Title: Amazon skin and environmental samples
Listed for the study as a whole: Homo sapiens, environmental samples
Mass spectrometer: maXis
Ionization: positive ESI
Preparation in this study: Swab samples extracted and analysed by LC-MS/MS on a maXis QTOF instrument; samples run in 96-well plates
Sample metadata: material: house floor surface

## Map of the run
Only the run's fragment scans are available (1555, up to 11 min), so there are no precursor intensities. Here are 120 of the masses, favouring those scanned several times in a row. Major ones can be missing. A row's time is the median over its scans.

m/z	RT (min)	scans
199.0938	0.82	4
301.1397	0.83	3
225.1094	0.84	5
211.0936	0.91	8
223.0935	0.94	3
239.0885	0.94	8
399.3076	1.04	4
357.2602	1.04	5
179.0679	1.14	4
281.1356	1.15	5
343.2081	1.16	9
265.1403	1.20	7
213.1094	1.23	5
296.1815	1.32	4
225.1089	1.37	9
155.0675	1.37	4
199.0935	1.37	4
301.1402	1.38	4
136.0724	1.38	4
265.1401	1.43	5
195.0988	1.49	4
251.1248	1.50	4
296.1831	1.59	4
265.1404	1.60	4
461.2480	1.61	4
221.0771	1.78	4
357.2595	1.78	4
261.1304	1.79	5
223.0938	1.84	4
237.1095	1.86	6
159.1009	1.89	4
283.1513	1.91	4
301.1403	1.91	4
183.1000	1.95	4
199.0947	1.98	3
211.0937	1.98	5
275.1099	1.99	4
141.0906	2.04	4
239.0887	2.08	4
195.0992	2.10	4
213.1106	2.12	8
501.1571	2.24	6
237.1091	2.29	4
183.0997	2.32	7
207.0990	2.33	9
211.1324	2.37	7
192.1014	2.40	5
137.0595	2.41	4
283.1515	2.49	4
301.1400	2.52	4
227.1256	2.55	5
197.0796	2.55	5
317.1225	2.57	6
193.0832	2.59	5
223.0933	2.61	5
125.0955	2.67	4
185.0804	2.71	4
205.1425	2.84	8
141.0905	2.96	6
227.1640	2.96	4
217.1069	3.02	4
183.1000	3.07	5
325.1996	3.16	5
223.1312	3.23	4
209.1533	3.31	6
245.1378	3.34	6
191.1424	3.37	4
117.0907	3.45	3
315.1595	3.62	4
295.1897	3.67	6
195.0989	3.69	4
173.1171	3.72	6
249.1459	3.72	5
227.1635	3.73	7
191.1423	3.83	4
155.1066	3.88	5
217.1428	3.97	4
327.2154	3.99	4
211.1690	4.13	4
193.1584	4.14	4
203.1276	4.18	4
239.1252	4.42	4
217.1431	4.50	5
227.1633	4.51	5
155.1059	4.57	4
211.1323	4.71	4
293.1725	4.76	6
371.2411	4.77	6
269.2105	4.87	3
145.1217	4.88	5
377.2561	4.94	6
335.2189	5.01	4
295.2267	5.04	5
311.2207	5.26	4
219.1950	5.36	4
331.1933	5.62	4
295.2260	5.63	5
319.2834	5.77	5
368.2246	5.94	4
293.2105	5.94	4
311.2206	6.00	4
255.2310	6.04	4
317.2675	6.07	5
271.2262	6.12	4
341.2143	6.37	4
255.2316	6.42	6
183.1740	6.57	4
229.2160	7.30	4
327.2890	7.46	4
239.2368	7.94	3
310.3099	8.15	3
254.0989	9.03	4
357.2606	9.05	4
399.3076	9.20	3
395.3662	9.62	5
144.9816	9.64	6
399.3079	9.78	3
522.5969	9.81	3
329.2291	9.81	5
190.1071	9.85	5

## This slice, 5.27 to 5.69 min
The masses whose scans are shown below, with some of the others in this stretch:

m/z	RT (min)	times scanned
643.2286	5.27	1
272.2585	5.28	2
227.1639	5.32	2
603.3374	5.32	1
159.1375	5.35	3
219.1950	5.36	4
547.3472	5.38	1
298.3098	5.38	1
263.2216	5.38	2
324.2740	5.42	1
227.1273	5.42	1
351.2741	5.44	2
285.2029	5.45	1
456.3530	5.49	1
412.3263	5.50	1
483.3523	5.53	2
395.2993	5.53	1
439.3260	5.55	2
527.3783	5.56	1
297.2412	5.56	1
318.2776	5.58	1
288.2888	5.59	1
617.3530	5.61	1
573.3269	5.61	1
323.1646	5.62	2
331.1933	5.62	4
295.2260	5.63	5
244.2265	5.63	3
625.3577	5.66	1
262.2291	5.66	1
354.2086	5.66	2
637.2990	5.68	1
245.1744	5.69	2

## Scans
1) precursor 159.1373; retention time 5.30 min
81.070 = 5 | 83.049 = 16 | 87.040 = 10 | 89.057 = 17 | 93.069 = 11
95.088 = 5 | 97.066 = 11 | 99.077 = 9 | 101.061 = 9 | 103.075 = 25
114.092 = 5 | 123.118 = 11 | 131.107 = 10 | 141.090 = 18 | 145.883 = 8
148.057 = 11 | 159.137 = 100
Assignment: Ion formula probably C9H19O2+. A better scan would help confirm this.

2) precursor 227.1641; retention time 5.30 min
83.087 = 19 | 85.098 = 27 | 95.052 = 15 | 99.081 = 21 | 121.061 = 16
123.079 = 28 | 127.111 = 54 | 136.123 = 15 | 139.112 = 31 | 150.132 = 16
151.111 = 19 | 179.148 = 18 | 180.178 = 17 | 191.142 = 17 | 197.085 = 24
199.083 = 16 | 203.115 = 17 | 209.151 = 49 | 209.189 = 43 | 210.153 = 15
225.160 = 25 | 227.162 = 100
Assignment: Neutral losses: 2 H2O to 191.142. Formula: undetermined. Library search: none.

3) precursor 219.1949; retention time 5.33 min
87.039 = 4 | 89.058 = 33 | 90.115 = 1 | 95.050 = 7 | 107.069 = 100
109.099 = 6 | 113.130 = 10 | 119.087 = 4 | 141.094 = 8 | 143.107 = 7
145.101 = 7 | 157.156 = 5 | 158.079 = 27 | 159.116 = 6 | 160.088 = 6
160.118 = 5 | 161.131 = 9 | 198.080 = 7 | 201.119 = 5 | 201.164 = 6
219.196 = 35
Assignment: Ion formula C12H27O3+; adduct and structure open. A better scan would help confirm this.

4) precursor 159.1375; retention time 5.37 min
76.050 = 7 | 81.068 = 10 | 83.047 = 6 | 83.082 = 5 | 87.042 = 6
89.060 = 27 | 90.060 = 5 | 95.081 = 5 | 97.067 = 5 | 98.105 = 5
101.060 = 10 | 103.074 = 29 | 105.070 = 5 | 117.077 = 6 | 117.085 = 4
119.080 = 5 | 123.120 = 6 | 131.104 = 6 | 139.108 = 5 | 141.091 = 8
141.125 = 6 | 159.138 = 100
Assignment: Ion C9H19O2+, likely [M+H]+ of C9H18O2; structure open.

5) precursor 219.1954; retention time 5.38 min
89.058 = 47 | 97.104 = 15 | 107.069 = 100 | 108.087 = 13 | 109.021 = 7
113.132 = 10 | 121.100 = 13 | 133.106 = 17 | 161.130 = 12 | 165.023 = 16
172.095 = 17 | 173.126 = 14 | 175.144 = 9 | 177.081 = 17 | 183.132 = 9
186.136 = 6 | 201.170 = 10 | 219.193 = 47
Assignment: Ion formula probably C12H27O3+.

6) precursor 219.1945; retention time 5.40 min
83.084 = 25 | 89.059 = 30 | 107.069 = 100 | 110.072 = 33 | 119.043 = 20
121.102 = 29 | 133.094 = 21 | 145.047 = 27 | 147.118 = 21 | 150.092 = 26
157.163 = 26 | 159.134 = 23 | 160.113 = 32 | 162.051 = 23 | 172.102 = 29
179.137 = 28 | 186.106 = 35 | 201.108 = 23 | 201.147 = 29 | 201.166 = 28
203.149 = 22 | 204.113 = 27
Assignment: Ion formula C12H27O3+; adduct and structure open. A better scan would help confirm this. Much of the strong signal is not assigned to this ion.

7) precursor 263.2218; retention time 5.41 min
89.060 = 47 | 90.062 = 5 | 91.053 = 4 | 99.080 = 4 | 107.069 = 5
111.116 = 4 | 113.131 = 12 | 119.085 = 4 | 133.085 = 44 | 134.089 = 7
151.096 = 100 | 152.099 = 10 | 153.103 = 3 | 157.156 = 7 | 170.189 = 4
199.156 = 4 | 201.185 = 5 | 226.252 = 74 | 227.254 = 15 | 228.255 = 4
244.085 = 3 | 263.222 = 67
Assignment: Ion C14H31O4+, likely [M+H]+ of C14H30O4; structure open. A better scan would help confirm this. Estimated probability 0.89.
Chance of each structure for C14H30O4 [M+H]+: 2-[2-(2-octoxyethoxy)ethoxy]ethanol, CCCCCCCCOCCOCCOCCO (0.31); 2-[2-[2-(2-ethylhexoxy)ethoxy]ethoxy]ethanol, CCCCC(CC)COCCOCCOCCO (0.03); something else (0.66)
Peak formulas, by exact mass: 263.222 = precursor; 201.185 = C12H25O2+ loss of C2H6O2; 151.096 = C6H15O4+; 119.085 = C9H11+; 111.116 = C8H15+

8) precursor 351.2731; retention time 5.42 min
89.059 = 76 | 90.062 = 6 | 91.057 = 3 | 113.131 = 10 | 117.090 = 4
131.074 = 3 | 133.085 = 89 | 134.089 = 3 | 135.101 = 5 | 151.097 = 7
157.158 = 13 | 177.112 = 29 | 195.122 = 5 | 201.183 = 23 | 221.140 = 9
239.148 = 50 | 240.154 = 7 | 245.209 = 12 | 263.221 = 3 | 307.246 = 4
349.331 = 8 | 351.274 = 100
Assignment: Ion C18H39O6+, likely [M+H]+ of C18H38O6; structure open. Estimated probability 0.99.
Chance of each structure for C18H38O6 [M+H]+: 3,6,9,12,15-Pentaoxatricosan-1-ol, CCCCCCCCOCCOCCOCCOCCOCCO (0.27); something else (0.73)
Peak formulas, by exact mass: 351.274 = precursor; 307.246 = C16H35O5+ loss of C2H4O; 239.148 = C10H23O6+; 221.140 = C10H21O5+; 195.122 = C8H19O5+; 177.112 = C8H17O4+; 157.158 = C10H21O+; 151.097 = C6H15O4+; 135.101 = C6H15O3+; 133.085 = C6H13O3+; 89.059 = C4H9O2+

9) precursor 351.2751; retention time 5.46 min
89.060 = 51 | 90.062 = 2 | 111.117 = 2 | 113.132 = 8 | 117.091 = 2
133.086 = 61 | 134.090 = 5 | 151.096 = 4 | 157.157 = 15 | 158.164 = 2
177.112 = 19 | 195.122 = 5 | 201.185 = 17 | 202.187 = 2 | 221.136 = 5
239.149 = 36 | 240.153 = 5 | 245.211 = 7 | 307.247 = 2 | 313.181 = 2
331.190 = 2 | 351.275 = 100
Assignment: Ion C18H39O6+, likely [M+H]+ of C18H38O6; structure open. Estimated probability 1.00. Likely class: Organooxygen compounds.
Chance of each structure for C18H38O6 [M+H]+: 3,6,9,12,15-Pentaoxatricosan-1-ol, CCCCCCCCOCCOCCOCCOCCOCCO (0.27); something else (0.73)
Peak formulas, by exact mass: 351.275 = precursor; 245.211 = C14H29O3+; 239.149 = C10H23O6+; 201.185 = C12H25O2+; 195.122 = C8H19O5+; 177.112 = C8H17O4+; 151.096 = C6H15O4+; 133.086 = C6H13O3+; 113.132 = C8H17+; 89.060 = C4H9O2+

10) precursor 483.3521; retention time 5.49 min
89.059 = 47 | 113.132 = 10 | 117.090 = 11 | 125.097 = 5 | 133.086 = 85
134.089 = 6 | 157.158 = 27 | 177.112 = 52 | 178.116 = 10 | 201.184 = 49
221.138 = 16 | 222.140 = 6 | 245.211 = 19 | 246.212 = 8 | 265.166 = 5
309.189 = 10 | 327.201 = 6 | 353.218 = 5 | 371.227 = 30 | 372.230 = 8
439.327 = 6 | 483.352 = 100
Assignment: Ion C24H51O9+, likely [M+H]+ of C24H50O9; structure open. Estimated probability 0.98. Likely class: Organooxygen compounds.
Chance of each structure for C24H50O9 [M+H]+: CCCCCCCCOCCOCCOCCOCCOCCOCCOCCOCCO (0.27); something else (0.73)
Peak formulas, by exact mass: 483.352 = precursor; 439.327 = C22H47O8+ loss of C2H4O; 371.227 = C16H35O9+; 353.218 = C16H33O8+; 327.201 = C14H31O8+; 265.166 = C12H25O6+; 245.211 = C14H29O3+; 221.138 = C10H21O5+; 201.184 = C12H25O2+; 177.112 = C8H17O4+; 157.158 = C10H21O+; 133.086 = C6H13O3+; 125.097 = C8H13O+; 113.132 = C8H17+; 89.059 = C4H9O2+

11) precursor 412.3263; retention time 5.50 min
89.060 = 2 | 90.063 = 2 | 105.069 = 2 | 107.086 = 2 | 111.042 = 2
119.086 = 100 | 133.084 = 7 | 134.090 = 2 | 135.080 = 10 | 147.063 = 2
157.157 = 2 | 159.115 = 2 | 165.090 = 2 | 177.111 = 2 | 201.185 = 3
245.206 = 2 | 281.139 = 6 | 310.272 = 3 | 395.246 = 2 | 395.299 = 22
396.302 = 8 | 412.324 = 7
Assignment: Ion C20H46NO7+, likely [M+NH4]+ of C20H42O7; structure open. Estimated probability 0.95. Likely class: Organooxygen compounds.
Chance of each structure for C20H42O7 [M+NH4]+: CCCCCCCCOCCOCCOCCOCCOCCOCCO (0.47); something else (0.53)
Peak formulas, by exact mass: 412.324 = precursor; 395.299 = C20H43O7+ loss of NH3; 135.080 = C9H11O+; 119.086 = C9H11+

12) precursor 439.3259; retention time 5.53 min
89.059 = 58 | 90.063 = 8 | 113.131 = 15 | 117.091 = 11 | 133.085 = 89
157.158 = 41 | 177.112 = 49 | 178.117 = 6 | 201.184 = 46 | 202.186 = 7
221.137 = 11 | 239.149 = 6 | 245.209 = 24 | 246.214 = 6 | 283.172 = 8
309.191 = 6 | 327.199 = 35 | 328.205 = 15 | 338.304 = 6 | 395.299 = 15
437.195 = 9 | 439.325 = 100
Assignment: Ion C22H47O8+, likely [M+H]+ of C22H46O8; structure open. Estimated probability 0.97. Likely class: Organooxygen compounds.
Chance of each structure for C22H46O8 [M+H]+: CCCCCCCCOCCOCCOCCOCCOCCOCCOCCO (0.27); something else (0.73)
Peak formulas, by exact mass: 439.325 = precursor; 395.299 = C20H43O7+ loss of C2H4O; 327.199 = C14H31O8+; 309.191 = C14H29O7+; 239.149 = C10H23O6+; 201.184 = C12H25O2+; 177.112 = C8H17O4+; 133.085 = C6H13O3+; 117.091 = C6H13O2+; 89.059 = C4H9O2+

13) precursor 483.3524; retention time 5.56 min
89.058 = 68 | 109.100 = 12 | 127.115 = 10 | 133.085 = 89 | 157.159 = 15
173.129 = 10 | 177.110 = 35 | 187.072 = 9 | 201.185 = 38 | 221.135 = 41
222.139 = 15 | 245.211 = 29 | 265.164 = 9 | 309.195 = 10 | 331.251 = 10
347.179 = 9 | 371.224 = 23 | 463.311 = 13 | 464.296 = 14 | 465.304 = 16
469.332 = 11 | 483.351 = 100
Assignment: Ion formula probably C24H51O9+. A better scan would help confirm this.

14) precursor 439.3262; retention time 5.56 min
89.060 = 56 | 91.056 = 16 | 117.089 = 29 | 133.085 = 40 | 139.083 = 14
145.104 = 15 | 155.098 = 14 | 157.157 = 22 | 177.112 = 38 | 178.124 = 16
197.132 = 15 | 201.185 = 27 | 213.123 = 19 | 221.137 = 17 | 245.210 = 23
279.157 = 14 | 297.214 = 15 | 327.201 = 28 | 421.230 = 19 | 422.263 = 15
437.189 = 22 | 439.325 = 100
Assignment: Ion formula C22H47O8+; adduct and structure open. A better scan would help confirm this.

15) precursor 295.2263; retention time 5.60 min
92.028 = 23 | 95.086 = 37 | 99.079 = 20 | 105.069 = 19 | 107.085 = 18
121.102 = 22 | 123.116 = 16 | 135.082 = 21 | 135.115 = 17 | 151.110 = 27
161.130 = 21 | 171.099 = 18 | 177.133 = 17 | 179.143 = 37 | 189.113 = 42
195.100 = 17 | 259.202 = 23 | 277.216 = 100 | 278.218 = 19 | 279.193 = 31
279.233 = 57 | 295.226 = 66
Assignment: Ion formula C18H31O3+; adduct and structure open. A better scan would help confirm this.

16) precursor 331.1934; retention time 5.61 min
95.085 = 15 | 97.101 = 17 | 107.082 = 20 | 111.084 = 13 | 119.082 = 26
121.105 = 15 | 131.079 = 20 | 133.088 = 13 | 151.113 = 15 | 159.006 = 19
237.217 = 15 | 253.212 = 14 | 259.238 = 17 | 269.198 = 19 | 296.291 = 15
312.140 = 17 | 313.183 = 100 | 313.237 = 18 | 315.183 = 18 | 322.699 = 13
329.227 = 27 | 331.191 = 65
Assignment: Neutral losses: H2O to 313.183. Small ions: 97.101 C7H13+. Formula: undetermined. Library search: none.

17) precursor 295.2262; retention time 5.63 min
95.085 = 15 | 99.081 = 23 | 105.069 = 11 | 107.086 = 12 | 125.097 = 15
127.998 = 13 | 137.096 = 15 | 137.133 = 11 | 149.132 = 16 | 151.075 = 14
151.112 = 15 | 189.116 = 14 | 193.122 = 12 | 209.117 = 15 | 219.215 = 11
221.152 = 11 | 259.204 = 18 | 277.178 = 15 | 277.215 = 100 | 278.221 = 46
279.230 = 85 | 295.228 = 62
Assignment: Ion formula C18H31O3+; adduct and structure open. Estimated probability 1.00.
Peak formulas, by exact mass: 295.228 = precursor; 277.215 = C18H29O2+ loss of H2O; 221.152 = C14H21O2+ loss of C4H10O; 209.117 = C12H17O3+ loss of C6H14; 193.122 = C12H17O2+; 151.112 = C10H15O+; 151.075 = C9H11O2+; 149.132 = C11H17+; 137.133 = C10H17+; 137.096 = C9H13O+; 107.086 = C8H11+; 105.069 = C8H9+; 99.081 = C6H11O+; 95.085 = C7H11+

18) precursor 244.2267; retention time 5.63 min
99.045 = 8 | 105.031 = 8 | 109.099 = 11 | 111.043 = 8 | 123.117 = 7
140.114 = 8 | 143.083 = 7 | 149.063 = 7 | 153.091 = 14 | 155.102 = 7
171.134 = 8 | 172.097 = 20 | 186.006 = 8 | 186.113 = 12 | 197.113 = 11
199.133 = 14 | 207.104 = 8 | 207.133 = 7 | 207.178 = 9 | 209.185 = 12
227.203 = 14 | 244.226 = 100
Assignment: Ion formula C14H30NO2+; adduct and structure open. A better scan would help confirm this.

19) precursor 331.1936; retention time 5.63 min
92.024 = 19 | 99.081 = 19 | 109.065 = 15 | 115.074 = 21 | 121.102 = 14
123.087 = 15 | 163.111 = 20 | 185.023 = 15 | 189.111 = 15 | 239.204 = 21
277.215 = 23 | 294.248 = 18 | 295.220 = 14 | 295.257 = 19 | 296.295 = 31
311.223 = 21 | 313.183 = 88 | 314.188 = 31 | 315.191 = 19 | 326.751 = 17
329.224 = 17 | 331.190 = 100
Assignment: Neutral losses: H2O to 313.183. Small ions: 121.102 C9H13+. Formula: undetermined. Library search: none.

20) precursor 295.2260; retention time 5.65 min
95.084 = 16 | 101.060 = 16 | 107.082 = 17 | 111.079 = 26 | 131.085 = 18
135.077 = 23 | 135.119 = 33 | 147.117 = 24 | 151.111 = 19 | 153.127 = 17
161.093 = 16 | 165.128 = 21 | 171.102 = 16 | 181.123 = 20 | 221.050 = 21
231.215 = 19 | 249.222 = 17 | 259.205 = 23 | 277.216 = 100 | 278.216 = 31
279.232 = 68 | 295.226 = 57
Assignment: Ion formula C18H31O3+; adduct and structure open.

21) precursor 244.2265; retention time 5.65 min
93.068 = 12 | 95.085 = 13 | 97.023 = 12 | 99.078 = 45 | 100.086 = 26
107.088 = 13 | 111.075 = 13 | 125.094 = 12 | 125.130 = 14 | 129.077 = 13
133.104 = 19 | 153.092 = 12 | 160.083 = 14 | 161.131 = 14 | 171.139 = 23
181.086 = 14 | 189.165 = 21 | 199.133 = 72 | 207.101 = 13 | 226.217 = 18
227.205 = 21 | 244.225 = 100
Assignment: Neutral losses: H2O to 226.217. Small ions: 171.139 C10H19O2+. Formula: undetermined. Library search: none.

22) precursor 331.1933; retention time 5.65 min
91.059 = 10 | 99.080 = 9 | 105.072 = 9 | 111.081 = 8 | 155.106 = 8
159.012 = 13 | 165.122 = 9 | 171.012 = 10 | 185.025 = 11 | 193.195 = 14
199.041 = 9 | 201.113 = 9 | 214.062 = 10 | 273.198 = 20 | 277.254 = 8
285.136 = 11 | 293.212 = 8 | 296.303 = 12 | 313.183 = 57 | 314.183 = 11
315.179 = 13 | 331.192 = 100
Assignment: Neutral losses: H2O to 313.183. Small ions: 111.081 C7H11O+. Formula: undetermined. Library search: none.

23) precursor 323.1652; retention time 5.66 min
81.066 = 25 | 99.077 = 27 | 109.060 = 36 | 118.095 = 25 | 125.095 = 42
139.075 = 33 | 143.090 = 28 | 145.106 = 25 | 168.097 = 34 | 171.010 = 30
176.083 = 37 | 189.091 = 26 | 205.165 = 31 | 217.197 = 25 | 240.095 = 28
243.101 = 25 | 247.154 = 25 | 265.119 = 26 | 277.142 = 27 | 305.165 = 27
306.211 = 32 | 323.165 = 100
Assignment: Ion formula C21H23O3+; adduct and structure open. A better scan would help confirm this. Much of the strong signal is not assigned to this ion.

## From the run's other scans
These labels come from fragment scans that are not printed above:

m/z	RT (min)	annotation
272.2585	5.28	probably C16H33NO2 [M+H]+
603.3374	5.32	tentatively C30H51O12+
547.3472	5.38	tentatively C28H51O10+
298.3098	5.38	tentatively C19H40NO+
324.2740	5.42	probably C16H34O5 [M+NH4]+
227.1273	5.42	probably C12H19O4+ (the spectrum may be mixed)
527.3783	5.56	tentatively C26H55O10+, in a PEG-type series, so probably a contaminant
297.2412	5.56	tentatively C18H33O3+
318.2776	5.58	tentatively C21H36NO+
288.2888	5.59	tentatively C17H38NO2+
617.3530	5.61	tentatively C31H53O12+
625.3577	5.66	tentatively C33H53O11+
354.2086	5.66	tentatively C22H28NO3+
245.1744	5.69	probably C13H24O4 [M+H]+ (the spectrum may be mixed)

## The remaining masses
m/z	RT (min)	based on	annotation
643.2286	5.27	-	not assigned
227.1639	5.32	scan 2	not assigned
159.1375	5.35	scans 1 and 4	probably C9H18O2 [M+H]+
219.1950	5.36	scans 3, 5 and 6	probably C12H27O3+
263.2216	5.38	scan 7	probably C14H30O4 [M+H]+
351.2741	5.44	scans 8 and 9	probably C18H38O6 [M+H]+, in a PEG-type series, so probably a contaminant
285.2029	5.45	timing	probably [M+Na]+ of the molecule that gives 263.2216 (C14H30O4)
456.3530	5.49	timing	probably [M+NH4]+ of the molecule that gives 439.3260 (C22H46O8), in a PEG-type series, so probably a contaminant
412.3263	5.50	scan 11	probably C20H42O7 [M+NH4]+
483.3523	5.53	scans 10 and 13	probably C24H50O9 [M+H]+, in a PEG-type series, so probably a contaminant
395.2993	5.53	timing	probably [M+H]+ of the molecule that gives 412.3263 (C20H42O7)
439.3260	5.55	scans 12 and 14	probably C22H46O8 [M+H]+, in a PEG-type series, so probably a contaminant
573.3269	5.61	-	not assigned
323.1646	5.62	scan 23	probably C21H23O3+ (the spectrum may be mixed)
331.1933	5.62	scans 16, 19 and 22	not assigned
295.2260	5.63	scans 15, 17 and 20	probably C18H31O3+
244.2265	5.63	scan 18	probably C14H30NO2+
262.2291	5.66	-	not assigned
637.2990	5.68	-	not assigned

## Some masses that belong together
- At 5.38 min, 2 masses probably come from one molecule, C14H30O4: 263.2216 [M+H]+ and 285.2029 [M+Na]+.
- At 5.50 min, 2 masses probably come from one molecule, C20H42O7: 412.3263 [M+NH4]+ and 395.2993 [M+H]+.
- At 5.55 min, 2 masses probably come from one molecule, C22H46O8, in a PEG-type series, so probably a contaminant: 439.3260 [M+H]+ and 456.3530 [M+NH4]+.